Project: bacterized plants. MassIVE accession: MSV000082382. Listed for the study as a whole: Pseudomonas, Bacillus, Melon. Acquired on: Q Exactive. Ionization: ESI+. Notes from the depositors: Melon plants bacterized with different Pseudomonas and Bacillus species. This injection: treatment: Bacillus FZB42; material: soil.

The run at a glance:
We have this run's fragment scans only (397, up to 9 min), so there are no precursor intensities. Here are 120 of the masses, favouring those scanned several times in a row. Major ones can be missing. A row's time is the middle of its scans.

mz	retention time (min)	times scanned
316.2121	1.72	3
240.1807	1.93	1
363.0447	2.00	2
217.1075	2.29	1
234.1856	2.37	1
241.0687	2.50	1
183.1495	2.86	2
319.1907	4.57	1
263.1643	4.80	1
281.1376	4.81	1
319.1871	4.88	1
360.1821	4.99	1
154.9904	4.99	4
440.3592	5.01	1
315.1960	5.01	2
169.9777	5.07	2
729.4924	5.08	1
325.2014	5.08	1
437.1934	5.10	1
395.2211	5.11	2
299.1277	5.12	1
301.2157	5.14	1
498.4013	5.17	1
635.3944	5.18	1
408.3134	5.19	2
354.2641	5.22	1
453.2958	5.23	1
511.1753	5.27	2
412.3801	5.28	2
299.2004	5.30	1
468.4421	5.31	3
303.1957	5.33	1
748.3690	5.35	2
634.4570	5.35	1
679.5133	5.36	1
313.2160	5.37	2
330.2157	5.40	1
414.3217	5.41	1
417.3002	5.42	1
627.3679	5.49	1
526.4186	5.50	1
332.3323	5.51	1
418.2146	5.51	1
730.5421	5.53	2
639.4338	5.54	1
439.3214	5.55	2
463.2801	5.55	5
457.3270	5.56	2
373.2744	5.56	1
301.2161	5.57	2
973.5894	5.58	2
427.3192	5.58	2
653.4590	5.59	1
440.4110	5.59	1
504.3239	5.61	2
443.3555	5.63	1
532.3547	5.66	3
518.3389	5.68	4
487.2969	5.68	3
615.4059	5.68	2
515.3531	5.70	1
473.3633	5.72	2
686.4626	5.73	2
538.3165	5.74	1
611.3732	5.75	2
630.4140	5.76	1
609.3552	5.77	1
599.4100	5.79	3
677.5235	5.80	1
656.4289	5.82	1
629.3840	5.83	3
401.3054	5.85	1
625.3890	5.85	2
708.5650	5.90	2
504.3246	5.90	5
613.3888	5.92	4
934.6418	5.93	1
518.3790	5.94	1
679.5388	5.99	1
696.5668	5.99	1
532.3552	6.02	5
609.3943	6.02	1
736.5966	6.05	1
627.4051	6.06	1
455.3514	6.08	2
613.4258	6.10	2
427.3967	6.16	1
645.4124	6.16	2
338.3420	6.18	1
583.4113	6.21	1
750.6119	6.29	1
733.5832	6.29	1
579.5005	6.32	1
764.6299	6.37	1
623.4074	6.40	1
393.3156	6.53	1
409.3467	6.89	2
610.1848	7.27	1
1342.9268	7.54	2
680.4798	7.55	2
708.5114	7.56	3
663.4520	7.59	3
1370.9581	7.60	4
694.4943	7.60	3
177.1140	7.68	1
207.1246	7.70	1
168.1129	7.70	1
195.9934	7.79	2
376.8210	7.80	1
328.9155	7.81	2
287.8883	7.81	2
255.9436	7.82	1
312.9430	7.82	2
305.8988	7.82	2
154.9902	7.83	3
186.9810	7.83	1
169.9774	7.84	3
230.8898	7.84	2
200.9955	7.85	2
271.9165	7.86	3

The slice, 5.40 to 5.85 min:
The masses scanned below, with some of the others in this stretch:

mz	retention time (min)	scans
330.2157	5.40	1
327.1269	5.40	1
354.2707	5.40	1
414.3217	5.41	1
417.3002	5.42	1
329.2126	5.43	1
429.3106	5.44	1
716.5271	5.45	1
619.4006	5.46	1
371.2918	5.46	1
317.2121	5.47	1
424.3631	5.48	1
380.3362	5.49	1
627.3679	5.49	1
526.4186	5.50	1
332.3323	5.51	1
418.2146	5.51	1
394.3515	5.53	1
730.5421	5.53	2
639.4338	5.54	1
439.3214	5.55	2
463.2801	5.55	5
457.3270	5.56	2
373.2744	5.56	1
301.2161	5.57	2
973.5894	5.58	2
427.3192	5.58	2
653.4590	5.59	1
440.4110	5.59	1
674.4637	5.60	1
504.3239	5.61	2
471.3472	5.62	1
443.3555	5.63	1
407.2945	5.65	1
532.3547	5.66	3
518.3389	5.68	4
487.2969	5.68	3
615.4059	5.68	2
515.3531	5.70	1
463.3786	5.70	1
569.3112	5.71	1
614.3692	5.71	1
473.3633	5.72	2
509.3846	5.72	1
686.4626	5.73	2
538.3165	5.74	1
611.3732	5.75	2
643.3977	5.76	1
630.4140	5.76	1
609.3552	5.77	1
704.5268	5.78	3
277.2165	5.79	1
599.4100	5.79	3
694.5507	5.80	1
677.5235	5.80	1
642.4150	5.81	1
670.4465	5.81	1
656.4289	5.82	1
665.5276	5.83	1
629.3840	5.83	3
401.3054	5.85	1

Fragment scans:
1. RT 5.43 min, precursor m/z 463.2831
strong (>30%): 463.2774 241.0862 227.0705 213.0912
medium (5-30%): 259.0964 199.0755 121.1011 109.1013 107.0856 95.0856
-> Ranked ion formulas (unconfirmed): C23H44O7P+, score 0.45; C30H39O4+, score 0.34; C25H39N2O6+, score 0.15. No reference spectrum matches.

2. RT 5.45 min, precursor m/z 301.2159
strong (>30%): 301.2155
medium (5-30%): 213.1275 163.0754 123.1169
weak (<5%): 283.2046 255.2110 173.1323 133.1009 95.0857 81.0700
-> Precursor loses H2O to 283.2046, CH2O2 to 255.2110. Assigned ions: 213.1275 C15H17O+, 163.0754 C10H11O2+, 123.1169 C9H15+. [M+H]+ of C20H28O2; a weak lead is Sugiol, CC(C)c1cc2c(cc1O)C1(C)CCCC(C)(C)C1CC2=O or something close to it. Likely class: Prenol lipids.
Chance of each structure for C20H28O2 [M+H]+:
  Sugiol, CC(C)c1cc2c(cc1O)C1(C)CCCC(C)(C)C1CC2=O, p=16%
  CC(C)c1cc2c(cc1O)C(=O)CC1C(C)(C)CCCC21C, p=5%
  something else, p=79%

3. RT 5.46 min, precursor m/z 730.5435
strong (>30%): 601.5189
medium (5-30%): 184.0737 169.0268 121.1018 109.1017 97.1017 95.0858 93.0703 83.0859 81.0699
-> Likely formula C40H76NO8P ([M+H]+, ion C40H77NO8P+). Likely class: Glycerophospholipids.
Chance of each structure for C40H73O8P [M+NH4]+:
  CCC=CCC=CCC=CCCCCCCCC(=O)OC(COC(=O)CCCCCCCCCCCCCCCCC)COP(=O)(O)OC, p=19%
  something else, p=81%

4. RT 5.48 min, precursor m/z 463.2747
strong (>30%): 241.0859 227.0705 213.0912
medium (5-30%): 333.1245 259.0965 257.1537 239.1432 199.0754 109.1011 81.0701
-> Ranked ion formulas (unconfirmed): C26H39O7+, score 0.28. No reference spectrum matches.

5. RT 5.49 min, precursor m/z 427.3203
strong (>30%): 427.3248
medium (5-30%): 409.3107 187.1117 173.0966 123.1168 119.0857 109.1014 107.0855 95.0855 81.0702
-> Precursor loses H2O to 409.3107. Likely formula C28H42O3 ([M+H]+, ion C28H43O3+). This scan alone may not settle the call.
Chance of each structure for C28H42O3 [M+H]+:
  CC1(C)CCCC2(C)C1CCC1(C)C3CCC4(C)CCC(C(=O)O)CC4C3=CC(=O)C12, p=25%
  something else, p=75%

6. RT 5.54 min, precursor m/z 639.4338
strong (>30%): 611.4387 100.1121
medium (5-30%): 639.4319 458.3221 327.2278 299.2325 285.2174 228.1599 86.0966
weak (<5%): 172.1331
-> Likely formula C33H58N4O8 ([M+H]+, ion C33H59N4O8+). Likely class: Peptidomimetics.

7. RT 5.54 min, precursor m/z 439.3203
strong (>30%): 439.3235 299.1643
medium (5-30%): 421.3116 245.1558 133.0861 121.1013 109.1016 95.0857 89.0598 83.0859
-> Precursor loses H2O to 421.3116. Fragments with one fitting formula: 89.0598 C4H9O2+, 83.0859 C6H11+. Commonly read as 89.0598 (polyethylene glycol unit), though other structures fit. No formula scored well. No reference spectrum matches.

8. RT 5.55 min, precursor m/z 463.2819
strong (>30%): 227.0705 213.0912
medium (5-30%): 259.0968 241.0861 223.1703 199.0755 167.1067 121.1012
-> Ranked ion formulas (unconfirmed): C23H44O7P+, score 0.25; C30H39O4+, score 0.09. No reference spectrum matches.

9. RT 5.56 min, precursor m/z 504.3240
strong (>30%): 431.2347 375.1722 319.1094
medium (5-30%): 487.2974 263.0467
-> Precursor loses NH3 to 487.2974. Assigned product ions: 431.2347 C25H36O4P+, 375.1722 C21H28O4P+, 319.1094 C17H20O4P+. [M+NH4]+ of C29H43O4P; best candidate, uncertain: CC(C)(C)c1cc2c(c(C(C)(C)C)c1)OP(=O)(O)Oc1c(cc(C(C)(C)C)cc1C(C)(C)C)C2.
Chance of each structure for C29H43O4P [M+NH4]+:
  CC(C)(C)c1cc2c(c(C(C)(C)C)c1)OP(=O)(O)Oc1c(cc(C(C)(C)C)cc1C(C)(C)C)C2, p=63%
  something else, p=37%

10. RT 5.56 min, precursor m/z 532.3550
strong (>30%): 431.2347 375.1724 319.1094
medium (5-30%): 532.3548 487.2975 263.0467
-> Precursor loses C2H7N to 487.2975. Likely formula C24H50O9S ([M+NH4]+, ion C24H54NO9S+). Likely class: Organic sulfuric acids and derivatives. This scan alone may not settle the call.
Chance of each structure for C24H50O9S [M+NH4]+:
  CCCCCCCCCCCCCCOCCOCCOCCOCCOCCOS(=O)(=O)O, p=46%
  something else, p=54%

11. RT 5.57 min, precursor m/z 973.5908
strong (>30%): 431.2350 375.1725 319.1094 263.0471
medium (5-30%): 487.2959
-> Appears at about the same time as scan 9, and together they fit one molecule, C29H43O4P, as [M+NH4]+ there and [2M+H]+ here. So this ion is probably C58H87O8P2+.

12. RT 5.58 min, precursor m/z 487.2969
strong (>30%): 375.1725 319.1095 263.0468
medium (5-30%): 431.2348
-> Elutes with scan 9, and the two masses fit one molecule, C29H43O4P, as [M+NH4]+ there and [M+H]+ here. So this ion is probably C29H44O4P+.
Chance of each structure for C29H43O4P [M+H]+:
  CC(C)(C)c1cc2c(c(C(C)(C)C)c1)OP(=O)(O)Oc1c(cc(C(C)(C)C)cc1C(C)(C)C)C2, p=25%
  something else, p=75%

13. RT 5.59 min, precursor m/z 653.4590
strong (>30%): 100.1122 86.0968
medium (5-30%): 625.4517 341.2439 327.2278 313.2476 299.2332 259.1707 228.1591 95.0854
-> [M+H]+ of C34H60N4O8; a weak lead is Sporidesmolide II, CCC(C)C1N=C(O)C(C(C)C)OC(=O)C(CC(C)C)N(C)C(=O)C(C(C)C)N=C(O)C(C(C)C)OC(=O)C(CC(C)C)N=C1O or something close to it. Likely class: Peptidomimetics.

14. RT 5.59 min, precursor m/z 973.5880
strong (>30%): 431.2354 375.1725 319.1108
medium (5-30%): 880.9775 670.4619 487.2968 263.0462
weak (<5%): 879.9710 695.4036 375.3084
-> Elutes with scan 9, and the two masses fit one molecule, C29H43O4P, as [M+NH4]+ there and [2M+H]+ here. The ion is then C58H87O8P2+.

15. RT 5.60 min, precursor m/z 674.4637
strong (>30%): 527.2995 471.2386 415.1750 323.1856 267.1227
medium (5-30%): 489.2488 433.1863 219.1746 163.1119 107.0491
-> Fragments: 323.1856 C18H27O5+, 267.1227 C14H19O5+. [M+NH4]+ of C39H60O8, probably CC(C)(C)c1cc(CCC(=O)OCC(CO)(CO)COC(=O)CCc2cc(C(C)(C)C)c(O)c(C(C)(C)C)c2)cc(C(C)(C)C)c1O. Likely class: Benzene and substituted derivatives.
Chance of each structure for C39H60O8 [M+NH4]+:
  CC(C)(C)c1cc(CCC(=O)OCC(CO)(CO)COC(=O)CCc2cc(C(C)(C)C)c(O)c(C(C)(C)C)c2)cc(C(C)(C)C)c1O, p=77%
  something else, p=23%

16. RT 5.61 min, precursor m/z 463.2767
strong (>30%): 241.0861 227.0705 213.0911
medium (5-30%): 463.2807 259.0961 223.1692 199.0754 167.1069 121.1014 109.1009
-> Reads as siloxane background ion. This scan alone may not settle the call.

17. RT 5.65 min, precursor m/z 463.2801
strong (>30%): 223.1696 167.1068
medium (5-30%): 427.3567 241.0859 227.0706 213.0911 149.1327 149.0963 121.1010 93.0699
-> Reads as siloxane background ion. This scan alone may not settle the call.

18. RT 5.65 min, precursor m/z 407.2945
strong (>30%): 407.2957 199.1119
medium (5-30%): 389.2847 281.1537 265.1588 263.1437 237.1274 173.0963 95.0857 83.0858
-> Composition C28H39O2+; not identified further.

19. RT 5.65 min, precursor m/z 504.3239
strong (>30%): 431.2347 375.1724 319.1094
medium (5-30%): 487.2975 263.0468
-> Precursor loses NH3 to 487.2975. Peaks explained: 487.2975 C29H44O4P+, 431.2347 C25H36O4P+, 375.1724 C21H28O4P+, 319.1094 C17H20O4P+. [M+NH4]+ of C29H43O4P; best candidate, uncertain: CC(C)(C)c1cc2c(c(C(C)(C)C)c1)OP(=O)(O)Oc1c(cc(C(C)(C)C)cc1C(C)(C)C)C2.
Chance of each structure for C29H43O4P [M+NH4]+:
  CC(C)(C)c1cc2c(c(C(C)(C)C)c1)OP(=O)(O)Oc1c(cc(C(C)(C)C)cc1C(C)(C)C)C2, p=63%
  something else, p=37%

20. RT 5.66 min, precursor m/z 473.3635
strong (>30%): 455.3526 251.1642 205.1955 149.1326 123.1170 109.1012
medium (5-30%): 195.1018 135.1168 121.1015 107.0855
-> Likely formula C30H48O4 ([M+H]+, ion C30H49O4+).

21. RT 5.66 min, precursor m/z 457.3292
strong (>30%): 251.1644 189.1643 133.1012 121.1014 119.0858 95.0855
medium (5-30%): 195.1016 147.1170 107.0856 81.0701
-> Ion formula probably C29H45O4+. This scan alone may not settle the call.

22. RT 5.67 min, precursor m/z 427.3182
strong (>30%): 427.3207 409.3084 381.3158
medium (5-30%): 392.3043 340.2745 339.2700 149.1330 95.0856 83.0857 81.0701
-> Precursor loses H2O to 409.3084. Likely formula C28H42O3 ([M+H]+, ion C28H43O3+). This scan alone may not settle the call.
Chance of each structure for C28H42O3 [M+H]+:
  CC1(C)CCCC2(C)C1CCC1(C)C3CCC4(C)CCC(C(=O)O)CC4C3=CC(=O)C12, p=28%
  something else, p=72%

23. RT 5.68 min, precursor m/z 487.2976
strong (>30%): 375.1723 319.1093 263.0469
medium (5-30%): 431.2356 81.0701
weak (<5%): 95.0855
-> Comes out with scan 9, and together they fit one molecule, C29H43O4P, as [M+NH4]+ there and [M+H]+ here. Precursor loses C4H8 to 431.2356. [M+H]+ of C29H43O4P; best candidate, uncertain: CC(C)(C)c1cc2c(c(C(C)(C)C)c1)OP(=O)(O)Oc1c(cc(C(C)(C)C)cc1C(C)(C)C)C2. Likely class: Organic phosphoric acids and derivatives.
Chance of each structure for C29H43O4P [M+H]+:
  CC(C)(C)c1cc2c(c(C(C)(C)C)c1)OP(=O)(O)Oc1c(cc(C(C)(C)C)cc1C(C)(C)C)C2, p=54%
  CC(C)(C)c1ccc2c(C(C)(C)C)c1Cc1c(C(C)(C)C)ccc(c1C(C)(C)C)OP(=O)(O)O2, p=4%
  COP1(=O)Oc2c(cc(C(C)(C)C)cc2C(C)(C)C)-c2cc(C(C)(C)C)cc(C(C)(C)C)c2O1, p=4%
  CC(C)(C)c1cc2c(c(C(C)(C)C)c1)Cc1c(cc(C(C)(C)C)cc1C(C)(C)C)OP(=O)(O)O2, p=4%
  something else, p=34%

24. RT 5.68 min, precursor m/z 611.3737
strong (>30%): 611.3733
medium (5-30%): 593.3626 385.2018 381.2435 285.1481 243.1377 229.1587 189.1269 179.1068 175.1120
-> Precursor loses H2O to 593.3626. Ranked ion formulas (unconfirmed): C40H51O5+, score 0.51; C33H56O8P+, score 0.33; C35H51N2O7+, score 0.08. Top candidate: [M+H]+ of C40H50O5. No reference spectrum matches.

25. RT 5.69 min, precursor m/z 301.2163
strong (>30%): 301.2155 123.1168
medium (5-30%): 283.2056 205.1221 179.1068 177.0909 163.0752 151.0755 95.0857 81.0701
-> Peaks explained: 179.1068 C11H15O2+, 123.1168 C9H15+, 81.0701 C6H9+. Composition C20H29O2+; not identified further. Likely class: Prenol lipids.

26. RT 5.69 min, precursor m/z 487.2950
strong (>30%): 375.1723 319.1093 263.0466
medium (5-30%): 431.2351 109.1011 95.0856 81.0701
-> Appears at about the same time as scan 9, and the two masses fit one molecule, C29H43O4P, as [M+NH4]+ there and [M+H]+ here. So this ion is probably C29H44O4P+.
Chance of each structure for C29H43O4P [M+H]+:
  CC(C)(C)c1cc2c(c(C(C)(C)C)c1)OP(=O)(O)Oc1c(cc(C(C)(C)C)cc1C(C)(C)C)C2, p=43%
  CC(C)(C)c1ccc2c(C(C)(C)C)c1Cc1c(C(C)(C)C)ccc(c1C(C)(C)C)OP(=O)(O)O2, p=3%
  COP1(=O)Oc2c(cc(C(C)(C)C)cc2C(C)(C)C)-c2cc(C(C)(C)C)cc(C(C)(C)C)c2O1, p=3%
  CC(C)(C)c1cc2c(c(C(C)(C)C)c1)Cc1c(cc(C(C)(C)C)cc1C(C)(C)C)OP(=O)(O)O2, p=3%
  something else, p=48%

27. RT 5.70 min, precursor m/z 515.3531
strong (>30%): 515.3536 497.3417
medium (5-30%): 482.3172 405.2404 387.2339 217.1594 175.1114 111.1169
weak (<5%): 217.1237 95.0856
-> Precursor loses H2O to 497.3417. Ranked ion formulas (unconfirmed): C35H47O3+, score 0.78. Assuming C35H47O3+: assigned product ions: 497.3417 C35H45O2+, 111.1169 C8H15+. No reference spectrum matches.

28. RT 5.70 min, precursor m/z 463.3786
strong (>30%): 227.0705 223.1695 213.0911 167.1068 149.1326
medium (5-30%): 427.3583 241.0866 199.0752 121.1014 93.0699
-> Precursor loses 2 H2O to 427.3583. Likely formula C29H50O4 ([M+H]+, ion C29H51O4+).

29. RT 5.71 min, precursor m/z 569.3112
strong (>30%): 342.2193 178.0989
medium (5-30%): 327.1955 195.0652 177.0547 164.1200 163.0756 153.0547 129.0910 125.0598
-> Ranked ion formulas (unconfirmed): C33H45O8+, score 0.12; C26H50O11P+, score 0.11. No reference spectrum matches.

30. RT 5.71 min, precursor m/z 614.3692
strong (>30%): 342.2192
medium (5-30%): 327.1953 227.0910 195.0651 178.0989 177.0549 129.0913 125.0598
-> Ranked ion formulas (unconfirmed): C35H52NO8+, score 0.12. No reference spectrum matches.

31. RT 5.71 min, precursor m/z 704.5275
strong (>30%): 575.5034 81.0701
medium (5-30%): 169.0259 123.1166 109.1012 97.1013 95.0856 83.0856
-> [M+NH4]+ of C38H71O8P; a weak lead is CCCCCC=CCC=CCCCCCCCC(=O)OC(COC(=O)CCCCCCCCCCCCCCC)COP(=O)(O)OC or something close to it. Likely class: Glycerophospholipids.

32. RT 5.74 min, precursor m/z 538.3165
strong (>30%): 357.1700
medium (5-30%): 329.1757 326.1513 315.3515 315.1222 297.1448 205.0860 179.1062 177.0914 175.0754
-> [M+NH4]+ of C32H40O6; a weak lead is COc1cc(C(C)C)c(Oc2c(C)c(OC)cc(C(C)C)c2OC2=C(C)C(=O)C=C(C(C)C)C2=O)cc1C or something close to it.
Chance of each structure for C32H40O6 [M+NH4]+:
  COc1cc(C(C)C)c(Oc2c(C)c(OC)cc(C(C)C)c2OC2=C(C)C(=O)C=C(C(C)C)C2=O)cc1C, p=40%
  something else, p=60%

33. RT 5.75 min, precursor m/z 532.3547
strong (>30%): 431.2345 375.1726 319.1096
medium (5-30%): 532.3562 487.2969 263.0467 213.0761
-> Precursor loses C2H7N to 487.2969. Ranked ion formulas (unconfirmed): C31H51NO4P+, score 0.66. Top candidate: [M+H]+ of C31H50NO4P. Assuming C31H51NO4P+: assigned product ions: 375.1726 C21H28O4P+, 319.1096 C17H20O4P+. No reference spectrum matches.

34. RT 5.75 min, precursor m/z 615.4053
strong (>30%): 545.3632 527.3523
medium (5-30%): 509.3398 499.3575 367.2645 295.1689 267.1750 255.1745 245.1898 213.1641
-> Ranked ion formulas (unconfirmed): C40H55O5+, score 0.10; C33H60O8P+, score 0.08. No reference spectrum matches.

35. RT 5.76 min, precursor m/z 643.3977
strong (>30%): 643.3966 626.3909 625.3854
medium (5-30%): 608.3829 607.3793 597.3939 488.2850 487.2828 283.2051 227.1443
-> Precursor loses H2O to 625.3854, 2 H2O to 607.3793, CH2O2 to 597.3939. Fragment formulas: 625.3854 C36H53N2O7+, 607.3793 C36H51N2O6+, 597.3939 C35H53N2O6+, 227.1443 C16H19O+. Likely formula C36H54N2O8 ([M+H]+, ion C36H55N2O8+).

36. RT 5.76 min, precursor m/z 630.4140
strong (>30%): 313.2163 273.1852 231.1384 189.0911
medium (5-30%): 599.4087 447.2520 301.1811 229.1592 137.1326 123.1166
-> Ranked ion formulas (unconfirmed): C33H61NO8P+, score 0.18. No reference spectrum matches.

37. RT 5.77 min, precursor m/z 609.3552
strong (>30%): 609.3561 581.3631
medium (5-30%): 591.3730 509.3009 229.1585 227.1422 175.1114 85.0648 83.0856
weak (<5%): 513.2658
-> Precursor loses CO to 581.3631. Fragments with one fitting formula: 83.0856 C6H11+. No formula scored well. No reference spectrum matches.

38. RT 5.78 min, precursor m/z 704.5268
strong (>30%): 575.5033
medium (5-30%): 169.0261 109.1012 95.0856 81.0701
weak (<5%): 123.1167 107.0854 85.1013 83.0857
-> [M+NH4]+ of C38H71O8P; a weak lead is CCCCCC=CCC=CCCCCCCCC(=O)OC(COC(=O)CCCCCCCCCCCCCCC)COP(=O)(O)OC or something close to it. Likely class: Glycerophospholipids.

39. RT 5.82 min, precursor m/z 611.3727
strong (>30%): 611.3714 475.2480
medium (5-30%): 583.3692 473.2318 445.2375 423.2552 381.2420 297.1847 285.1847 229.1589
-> Ranked ion formulas (unconfirmed): C40H51O5+, score 0.55; C35H51N2O7+, score 0.14. Top candidate: [M+H]+ of C40H50O5. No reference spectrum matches.

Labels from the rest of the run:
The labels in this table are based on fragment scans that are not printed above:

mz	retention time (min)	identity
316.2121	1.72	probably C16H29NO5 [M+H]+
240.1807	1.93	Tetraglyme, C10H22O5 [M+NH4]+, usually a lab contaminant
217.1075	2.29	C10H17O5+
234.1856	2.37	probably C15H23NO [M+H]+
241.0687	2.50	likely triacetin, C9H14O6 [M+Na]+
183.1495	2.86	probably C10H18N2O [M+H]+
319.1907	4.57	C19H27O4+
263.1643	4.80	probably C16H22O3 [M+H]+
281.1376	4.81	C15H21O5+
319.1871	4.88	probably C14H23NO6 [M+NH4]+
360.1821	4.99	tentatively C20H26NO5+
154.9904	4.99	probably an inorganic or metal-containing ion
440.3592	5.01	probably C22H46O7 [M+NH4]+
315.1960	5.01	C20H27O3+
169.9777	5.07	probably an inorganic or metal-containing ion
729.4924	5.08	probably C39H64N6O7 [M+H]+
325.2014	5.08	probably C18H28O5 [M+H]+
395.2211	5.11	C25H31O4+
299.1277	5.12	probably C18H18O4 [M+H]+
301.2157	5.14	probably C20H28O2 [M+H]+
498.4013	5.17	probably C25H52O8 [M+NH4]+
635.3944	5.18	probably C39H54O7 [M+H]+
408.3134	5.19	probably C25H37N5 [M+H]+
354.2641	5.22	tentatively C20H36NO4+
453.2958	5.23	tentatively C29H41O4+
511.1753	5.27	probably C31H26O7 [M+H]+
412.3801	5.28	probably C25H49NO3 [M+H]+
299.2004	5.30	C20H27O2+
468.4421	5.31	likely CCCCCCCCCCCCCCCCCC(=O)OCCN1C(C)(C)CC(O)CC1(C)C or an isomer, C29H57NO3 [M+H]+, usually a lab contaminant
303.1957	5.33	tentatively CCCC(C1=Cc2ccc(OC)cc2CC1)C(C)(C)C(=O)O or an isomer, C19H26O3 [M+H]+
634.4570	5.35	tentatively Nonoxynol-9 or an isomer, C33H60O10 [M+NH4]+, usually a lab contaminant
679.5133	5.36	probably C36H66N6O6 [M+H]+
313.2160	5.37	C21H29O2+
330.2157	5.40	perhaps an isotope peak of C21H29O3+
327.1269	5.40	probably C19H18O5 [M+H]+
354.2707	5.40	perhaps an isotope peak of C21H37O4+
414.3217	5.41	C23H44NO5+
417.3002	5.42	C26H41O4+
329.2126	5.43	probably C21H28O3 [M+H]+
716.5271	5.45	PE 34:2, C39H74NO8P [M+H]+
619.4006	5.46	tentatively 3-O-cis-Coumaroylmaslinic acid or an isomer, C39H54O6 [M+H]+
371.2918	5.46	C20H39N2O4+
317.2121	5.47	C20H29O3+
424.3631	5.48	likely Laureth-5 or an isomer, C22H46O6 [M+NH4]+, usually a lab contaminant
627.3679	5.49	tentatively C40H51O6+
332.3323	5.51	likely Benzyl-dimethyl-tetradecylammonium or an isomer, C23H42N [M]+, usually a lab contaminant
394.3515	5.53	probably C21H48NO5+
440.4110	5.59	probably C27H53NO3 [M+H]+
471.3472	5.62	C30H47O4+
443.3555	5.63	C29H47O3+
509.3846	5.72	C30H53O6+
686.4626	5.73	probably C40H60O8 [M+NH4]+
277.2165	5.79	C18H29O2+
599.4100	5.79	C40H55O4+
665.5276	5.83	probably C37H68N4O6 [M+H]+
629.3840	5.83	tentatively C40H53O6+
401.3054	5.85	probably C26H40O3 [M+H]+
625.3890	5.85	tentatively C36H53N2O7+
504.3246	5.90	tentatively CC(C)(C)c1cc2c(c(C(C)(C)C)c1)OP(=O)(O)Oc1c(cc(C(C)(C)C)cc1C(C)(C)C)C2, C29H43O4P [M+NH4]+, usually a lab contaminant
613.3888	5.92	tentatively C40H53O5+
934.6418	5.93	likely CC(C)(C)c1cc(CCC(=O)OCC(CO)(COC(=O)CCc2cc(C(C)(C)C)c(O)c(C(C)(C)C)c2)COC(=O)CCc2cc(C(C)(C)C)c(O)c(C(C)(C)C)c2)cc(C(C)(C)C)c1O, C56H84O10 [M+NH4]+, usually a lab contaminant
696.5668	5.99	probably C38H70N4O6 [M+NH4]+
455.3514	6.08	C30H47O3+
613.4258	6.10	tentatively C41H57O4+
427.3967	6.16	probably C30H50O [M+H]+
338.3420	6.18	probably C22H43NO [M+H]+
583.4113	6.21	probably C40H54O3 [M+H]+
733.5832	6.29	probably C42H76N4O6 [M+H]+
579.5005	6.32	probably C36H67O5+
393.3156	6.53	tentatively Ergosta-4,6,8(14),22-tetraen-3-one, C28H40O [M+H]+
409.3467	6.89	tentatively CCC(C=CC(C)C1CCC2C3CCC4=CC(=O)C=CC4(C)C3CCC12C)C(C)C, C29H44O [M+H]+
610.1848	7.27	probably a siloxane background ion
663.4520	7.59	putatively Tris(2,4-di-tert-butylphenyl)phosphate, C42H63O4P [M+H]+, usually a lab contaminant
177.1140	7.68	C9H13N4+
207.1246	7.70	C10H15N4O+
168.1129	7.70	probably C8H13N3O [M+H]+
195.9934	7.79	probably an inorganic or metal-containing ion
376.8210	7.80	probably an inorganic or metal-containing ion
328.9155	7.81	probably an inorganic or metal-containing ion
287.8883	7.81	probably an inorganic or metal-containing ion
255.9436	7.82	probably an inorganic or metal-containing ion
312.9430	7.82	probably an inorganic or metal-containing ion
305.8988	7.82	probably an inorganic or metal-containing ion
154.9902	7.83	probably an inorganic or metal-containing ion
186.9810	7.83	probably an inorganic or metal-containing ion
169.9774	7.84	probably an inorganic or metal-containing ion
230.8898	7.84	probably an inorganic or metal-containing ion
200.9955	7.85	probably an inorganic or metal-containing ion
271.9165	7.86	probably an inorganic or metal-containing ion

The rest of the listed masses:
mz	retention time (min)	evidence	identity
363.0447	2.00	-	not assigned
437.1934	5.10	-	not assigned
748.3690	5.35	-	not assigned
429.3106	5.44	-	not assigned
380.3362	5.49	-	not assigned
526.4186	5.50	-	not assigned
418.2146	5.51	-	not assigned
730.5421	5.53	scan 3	probably C40H76NO8P [M+H]+
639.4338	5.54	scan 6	probably C33H58N4O8 [M+H]+
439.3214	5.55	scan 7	not assigned
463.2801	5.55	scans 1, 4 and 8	not assigned
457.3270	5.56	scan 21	tentatively C29H45O4+
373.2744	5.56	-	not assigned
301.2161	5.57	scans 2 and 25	tentatively Sugiol or an isomer, C20H28O2 [M+H]+
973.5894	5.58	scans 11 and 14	tentatively C58H87O8P2+
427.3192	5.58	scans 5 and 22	probably C28H42O3 [M+H]+
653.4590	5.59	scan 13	tentatively Sporidesmolide II or an isomer, C34H60N4O8 [M+H]+
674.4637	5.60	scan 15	likely CC(C)(C)c1cc(CCC(=O)OCC(CO)(CO)COC(=O)CCc2cc(C(C)(C)C)c(O)c(C(C)(C)C)c2)cc(C(C)(C)C)c1O, C39H60O8 [M+NH4]+, usually a lab contaminant
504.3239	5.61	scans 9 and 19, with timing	probably [M+NH4]+ of the molecule that gives 487.2969 (C29H43O4P), usually a lab contaminant
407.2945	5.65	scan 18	C28H39O2+
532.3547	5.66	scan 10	probably C24H50O9S [M+NH4]+
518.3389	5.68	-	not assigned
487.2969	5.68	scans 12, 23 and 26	tentatively CC(C)(C)c1cc2c(c(C(C)(C)C)c1)OP(=O)(O)Oc1c(cc(C(C)(C)C)cc1C(C)(C)C)C2, C29H43O4P [M+H]+, usually a lab contaminant
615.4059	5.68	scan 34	not assigned
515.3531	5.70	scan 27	not assigned
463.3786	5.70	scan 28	probably C29H50O4 [M+H]+
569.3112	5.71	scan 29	not assigned
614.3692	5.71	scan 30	not assigned
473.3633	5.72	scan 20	probably C30H48O4 [M+H]+
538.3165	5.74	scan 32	tentatively COc1cc(C(C)C)c(Oc2c(C)c(OC)cc(C(C)C)c2OC2=C(C)C(=O)C=C(C(C)C)C2=O)cc1C or an isomer, C32H40O6 [M+NH4]+
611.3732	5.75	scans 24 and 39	not assigned
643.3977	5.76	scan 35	probably C36H54N2O8 [M+H]+
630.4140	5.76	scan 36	not assigned
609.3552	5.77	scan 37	not assigned
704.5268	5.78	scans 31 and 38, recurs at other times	tentatively CCCCCC=CCC=CCCCCCCCC(=O)OC(COC(=O)CCCCCCCCCCCCCCC)COP(=O)(O)OC or an isomer, C38H71O8P [M+NH4]+ (perhaps background, or a peak's tail)
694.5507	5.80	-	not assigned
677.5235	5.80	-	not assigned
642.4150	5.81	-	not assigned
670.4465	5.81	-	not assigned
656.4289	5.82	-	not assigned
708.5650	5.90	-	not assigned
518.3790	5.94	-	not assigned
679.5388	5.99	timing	probably [M+H]+ of the molecule that gives 696.5668 (C38H70N4O6)
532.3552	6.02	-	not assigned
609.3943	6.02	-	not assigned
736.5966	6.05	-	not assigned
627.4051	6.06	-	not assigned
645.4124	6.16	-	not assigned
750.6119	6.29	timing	probably [M+NH4]+ of the molecule that gives 733.5832 (C42H76N4O6)
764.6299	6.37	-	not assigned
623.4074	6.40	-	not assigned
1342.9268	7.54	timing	probably [2M+NH4]+ of the molecule that gives 663.4520 (putatively Tris(2,4-di-tert-butylphenyl)phosphate), usually a lab contaminant
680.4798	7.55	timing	probably [M+NH4]+ of the molecule that gives 663.4520 (putatively Tris(2,4-di-tert-butylphenyl)phosphate), usually a lab contaminant
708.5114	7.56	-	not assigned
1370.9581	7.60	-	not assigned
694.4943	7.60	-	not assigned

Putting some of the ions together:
- At 5.68 min, 2 masses probably come from one molecule, tentatively CC(C)(C)c1cc2c(c(C(C)(C)C)c1)OP(=O)(O)Oc1c(cc(C(C)(C)C)cc1C(C)(C)C)C2 (C29H43O4P), usually a lab contaminant: 487.2969 [M+H]+ and 504.3239 [M+NH4]+.
- At 5.99 min, 2 masses probably come from one molecule, C38H70N4O6: 696.5668 [M+NH4]+ and 679.5388 [M+H]+.
- At 6.29 min, 2 masses probably come from one molecule, C42H76N4O6: 733.5832 [M+H]+ and 750.6119 [M+NH4]+.
- At 7.59 min, 3 masses probably come from one molecule, putatively Tris(2,4-di-tert-butylphenyl)phosphate (C42H63O4P), usually a lab contaminant: 663.4520 [M+H]+, 680.4798 [M+NH4]+ and 1342.9268 [2M+NH4]+.